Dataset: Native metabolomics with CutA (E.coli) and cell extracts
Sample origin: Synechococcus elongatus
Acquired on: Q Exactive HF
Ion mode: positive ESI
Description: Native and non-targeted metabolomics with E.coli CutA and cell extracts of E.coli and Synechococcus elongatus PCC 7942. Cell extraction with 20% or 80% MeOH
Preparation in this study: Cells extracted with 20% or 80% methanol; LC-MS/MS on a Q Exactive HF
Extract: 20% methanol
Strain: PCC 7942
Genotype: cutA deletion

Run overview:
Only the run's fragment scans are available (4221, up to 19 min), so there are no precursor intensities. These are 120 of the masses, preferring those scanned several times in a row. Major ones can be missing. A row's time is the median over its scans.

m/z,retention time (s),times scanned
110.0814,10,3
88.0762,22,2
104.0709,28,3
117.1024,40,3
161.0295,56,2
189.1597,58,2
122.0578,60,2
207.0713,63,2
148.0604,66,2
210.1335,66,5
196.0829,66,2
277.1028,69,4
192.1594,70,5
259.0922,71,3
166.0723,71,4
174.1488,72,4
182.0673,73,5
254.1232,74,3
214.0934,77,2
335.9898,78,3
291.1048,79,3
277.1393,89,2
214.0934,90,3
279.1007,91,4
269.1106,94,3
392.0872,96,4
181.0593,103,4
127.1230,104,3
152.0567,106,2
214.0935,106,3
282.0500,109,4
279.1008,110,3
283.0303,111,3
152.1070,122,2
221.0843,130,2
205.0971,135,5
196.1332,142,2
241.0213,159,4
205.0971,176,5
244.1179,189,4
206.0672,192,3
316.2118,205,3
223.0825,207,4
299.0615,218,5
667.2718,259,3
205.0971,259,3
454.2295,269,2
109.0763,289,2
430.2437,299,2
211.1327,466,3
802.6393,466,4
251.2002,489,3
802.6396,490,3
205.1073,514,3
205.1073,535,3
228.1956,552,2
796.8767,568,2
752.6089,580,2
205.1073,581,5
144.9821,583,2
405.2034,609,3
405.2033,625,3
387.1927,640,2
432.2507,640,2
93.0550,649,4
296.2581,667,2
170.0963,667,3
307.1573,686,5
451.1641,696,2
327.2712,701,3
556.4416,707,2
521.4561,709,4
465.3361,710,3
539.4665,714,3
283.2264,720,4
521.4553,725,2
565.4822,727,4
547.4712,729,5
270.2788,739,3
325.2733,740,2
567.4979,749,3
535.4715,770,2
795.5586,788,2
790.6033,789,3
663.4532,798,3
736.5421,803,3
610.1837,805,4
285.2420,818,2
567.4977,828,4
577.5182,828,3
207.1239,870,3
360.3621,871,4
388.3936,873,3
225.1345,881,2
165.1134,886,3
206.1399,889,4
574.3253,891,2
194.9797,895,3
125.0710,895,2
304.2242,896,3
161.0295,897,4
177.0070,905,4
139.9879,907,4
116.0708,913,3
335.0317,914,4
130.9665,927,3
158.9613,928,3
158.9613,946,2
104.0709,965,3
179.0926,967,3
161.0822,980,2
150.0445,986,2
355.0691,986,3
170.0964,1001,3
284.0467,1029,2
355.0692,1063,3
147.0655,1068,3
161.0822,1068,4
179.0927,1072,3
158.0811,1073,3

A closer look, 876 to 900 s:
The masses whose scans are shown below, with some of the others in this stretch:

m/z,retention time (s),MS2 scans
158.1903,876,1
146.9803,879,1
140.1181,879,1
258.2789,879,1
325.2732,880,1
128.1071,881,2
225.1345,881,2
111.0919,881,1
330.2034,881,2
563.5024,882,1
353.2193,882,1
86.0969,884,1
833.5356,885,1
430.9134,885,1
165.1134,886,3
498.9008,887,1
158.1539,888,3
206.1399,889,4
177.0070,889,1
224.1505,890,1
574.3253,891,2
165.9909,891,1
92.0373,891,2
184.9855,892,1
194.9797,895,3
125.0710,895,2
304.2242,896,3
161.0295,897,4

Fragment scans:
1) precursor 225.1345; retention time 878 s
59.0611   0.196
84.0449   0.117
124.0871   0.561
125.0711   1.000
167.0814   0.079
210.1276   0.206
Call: The ion is C10H17N4O2+. Another ion of the same compound would help confirm this. (p = 0.92).
Assigned peaks: 167.0814 C8H11N2O2+ loss of C2H6N2; 125.0711 C6H9N2O+; 124.0871 C6H10N3+; 84.0449 C4H6NO+; 59.0611 C2H7N2+

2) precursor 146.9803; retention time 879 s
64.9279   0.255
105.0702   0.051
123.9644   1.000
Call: Reads as inorganic or metal-containing ion. (p = 0.65)

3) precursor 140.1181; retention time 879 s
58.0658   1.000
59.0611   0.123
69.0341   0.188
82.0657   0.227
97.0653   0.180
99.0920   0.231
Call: Likely formula C7H13N3 ([M+H]+, ion C7H14N3+). (p = 0.72).
Assigned peaks: 99.0920 C5H11N2+ loss of C2H3N; 82.0657 C5H8N+ loss of C2H6N2; 59.0611 C2H7N2+ loss of C5H7N; 58.0658 C3H8N+ loss of C4H6N2

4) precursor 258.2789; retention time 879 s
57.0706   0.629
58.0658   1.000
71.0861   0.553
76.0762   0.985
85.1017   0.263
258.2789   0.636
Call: Likely formula C16H35NO ([M+H]+, ion C16H36NO+). (p = 0.99).
Assigned peaks: 258.2789 C16H36NO+ (precursor); 85.1017 C6H13+; 76.0762 C3H10NO+; 71.0861 C5H11+; 58.0658 C3H8N+; 57.0706 C4H9+

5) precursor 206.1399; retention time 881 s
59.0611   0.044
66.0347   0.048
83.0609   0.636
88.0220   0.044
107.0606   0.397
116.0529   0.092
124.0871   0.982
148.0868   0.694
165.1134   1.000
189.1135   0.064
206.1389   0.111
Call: The ion is C10H16N5+. (p = 1.00).
Assigned peaks: 206.1389 C10H16N5+ (precursor); 189.1135 C10H13N4+ loss of NH3; 165.1134 C8H13N4+ loss of C2H3N; 148.0868 C8H10N3+ loss of C2H6N2; 124.0871 C6H10N3+ loss of C4H6N2; 107.0606 C6H7N2+ loss of C4H9N3; 83.0609 C4H7N2+; 66.0347 C4H4N+; 59.0611 C2H7N2+

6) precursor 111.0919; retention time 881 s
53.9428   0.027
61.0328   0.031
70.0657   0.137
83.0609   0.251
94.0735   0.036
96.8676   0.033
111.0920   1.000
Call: The ion is C6H11N2+. (p = 0.98).
Assigned peaks: 111.0920 C6H11N2+ (precursor); 83.0609 C4H7N2+ loss of C2H4; 70.0657 C4H8N+ loss of C2H3N

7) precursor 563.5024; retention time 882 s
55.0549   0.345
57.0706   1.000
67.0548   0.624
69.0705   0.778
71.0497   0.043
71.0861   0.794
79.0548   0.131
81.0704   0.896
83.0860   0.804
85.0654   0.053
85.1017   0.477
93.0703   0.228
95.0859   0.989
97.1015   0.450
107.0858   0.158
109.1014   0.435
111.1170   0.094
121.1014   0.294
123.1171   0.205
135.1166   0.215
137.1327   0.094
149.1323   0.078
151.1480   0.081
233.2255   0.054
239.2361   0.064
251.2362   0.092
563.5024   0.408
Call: The ion is C36H67O4+. (p = 0.99). Class: Glycerolipids.
Assigned peaks: 563.5024 C36H67O4+ (precursor); 151.1480 C11H19+; 149.1323 C11H17+; 137.1327 C10H17+; 135.1166 C10H15+; 123.1171 C9H15+; 121.1014 C9H13+; 111.1170 C8H15+; 109.1014 C8H13+; 107.0858 C8H11+; 97.1015 C7H13+; 95.0859 C7H11+; 93.0703 C7H9+; 85.1017 C6H13+; 85.0654 C5H9O+; 83.0860 C6H11+; 81.0704 C6H9+; 79.0548 C6H7+; 71.0861 C5H11+; 71.0497 C4H7O+; 69.0705 C5H9+; 67.0548 C5H7+; 57.0706 C4H9+; 55.0549 C4H7+

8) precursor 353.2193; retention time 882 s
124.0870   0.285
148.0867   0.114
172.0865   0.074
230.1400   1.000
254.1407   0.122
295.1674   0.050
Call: Fragments with one fitting formula: 148.0867 C8H10N3+, 124.0870 C6H10N3+.

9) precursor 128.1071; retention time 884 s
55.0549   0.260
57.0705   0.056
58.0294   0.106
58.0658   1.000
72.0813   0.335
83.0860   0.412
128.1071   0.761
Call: Likely formula C7H13NO ([M+H]+, ion C7H14NO+). (p = 0.73).
Assigned peaks: 128.1071 C7H14NO+ (precursor); 83.0860 C6H11+ loss of CH3NO; 72.0813 C4H10N+ loss of C3H4O; 58.0658 C3H8N+ loss of C4H6O; 58.0294 C2H4NO+ loss of C5H10; 57.0705 C4H9+ loss of C3H5NO; 55.0549 C4H7+ loss of C3H7NO

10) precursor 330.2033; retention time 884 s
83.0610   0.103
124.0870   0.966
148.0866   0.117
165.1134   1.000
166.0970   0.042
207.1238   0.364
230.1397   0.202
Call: Fragments with one fitting formula: 165.1134 C8H13N4+, 124.0870 C6H10N3+, 83.0610 C4H7N2+. Ranked ion formulas (unconfirmed): C16H24N7O+, score 0.16.

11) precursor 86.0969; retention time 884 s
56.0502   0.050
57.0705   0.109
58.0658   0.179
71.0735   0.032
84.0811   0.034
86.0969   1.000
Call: Mass differences fit C2H4 to 58.0658. Fragments with one fitting formula: 84.0811 C5H10N+. Often a marker: 84.0811 (lysine or pipecolate immonium); isomers are possible.

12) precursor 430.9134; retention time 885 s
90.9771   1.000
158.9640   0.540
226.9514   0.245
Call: Reads as salt cluster ion. (p = 0.84)

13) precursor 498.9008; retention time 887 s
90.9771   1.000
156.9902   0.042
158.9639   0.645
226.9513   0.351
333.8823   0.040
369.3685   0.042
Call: Reads as salt cluster ion. (p = 0.96)

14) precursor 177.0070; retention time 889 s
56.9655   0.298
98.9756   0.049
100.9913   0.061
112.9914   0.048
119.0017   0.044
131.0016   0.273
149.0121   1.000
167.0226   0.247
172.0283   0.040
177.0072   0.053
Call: Probably not a sample metabolite as such: calcium adduct ion, CaC4H9O5+. (p = 0.97)

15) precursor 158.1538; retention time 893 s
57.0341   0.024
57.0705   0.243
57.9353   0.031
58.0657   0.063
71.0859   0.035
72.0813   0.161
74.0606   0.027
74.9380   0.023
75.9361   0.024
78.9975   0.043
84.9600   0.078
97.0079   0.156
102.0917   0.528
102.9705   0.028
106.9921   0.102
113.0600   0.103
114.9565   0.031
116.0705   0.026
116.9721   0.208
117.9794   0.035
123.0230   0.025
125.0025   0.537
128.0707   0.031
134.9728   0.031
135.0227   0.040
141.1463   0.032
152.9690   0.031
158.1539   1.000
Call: Likely formula C9H19NO ([M+H]+, ion C9H20NO+).

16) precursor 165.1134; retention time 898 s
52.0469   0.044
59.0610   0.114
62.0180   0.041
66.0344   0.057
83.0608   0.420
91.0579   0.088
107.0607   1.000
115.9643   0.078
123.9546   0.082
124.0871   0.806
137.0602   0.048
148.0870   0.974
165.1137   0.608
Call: The ion is C8H13N4+. (p = 1.00).
Assigned peaks: 165.1137 C8H13N4+ (precursor); 148.0870 C8H10N3+ loss of NH3; 124.0871 C6H10N3+ loss of C2H3N; 107.0607 C6H7N2+ loss of C2H6N2; 83.0608 C4H7N2+ loss of C4H6N2; 66.0344 C4H4N+ loss of C4H9N3; 59.0610 C2H7N2+

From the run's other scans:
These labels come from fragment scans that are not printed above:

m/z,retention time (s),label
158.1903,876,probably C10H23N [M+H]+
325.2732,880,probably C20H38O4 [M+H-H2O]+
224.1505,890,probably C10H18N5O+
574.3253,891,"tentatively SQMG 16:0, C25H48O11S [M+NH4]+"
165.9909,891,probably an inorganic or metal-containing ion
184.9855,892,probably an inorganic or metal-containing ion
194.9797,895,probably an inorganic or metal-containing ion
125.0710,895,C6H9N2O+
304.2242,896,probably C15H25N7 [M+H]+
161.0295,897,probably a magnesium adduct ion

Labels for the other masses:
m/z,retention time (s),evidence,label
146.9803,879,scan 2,probably an inorganic or metal-containing ion
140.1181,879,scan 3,probably C7H13N3 [M+H]+
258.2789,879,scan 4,probably C16H35NO [M+H]+
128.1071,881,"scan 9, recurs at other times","probably C7H13NO [M+H]+ (perhaps background, or a peak's tail)"
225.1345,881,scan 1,probably C10H17N4O2+
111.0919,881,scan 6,C6H11N2+
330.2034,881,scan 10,not assigned
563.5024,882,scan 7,C36H67O4+
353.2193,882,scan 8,not assigned
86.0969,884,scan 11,not assigned
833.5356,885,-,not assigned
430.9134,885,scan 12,probably a salt cluster ion
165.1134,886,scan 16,C8H13N4+
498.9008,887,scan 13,probably a salt cluster ion
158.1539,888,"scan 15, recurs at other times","probably C9H19NO [M+H]+ (perhaps background, or a peak's tail)"
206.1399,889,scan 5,C10H16N5+
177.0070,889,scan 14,probably a calcium adduct ion
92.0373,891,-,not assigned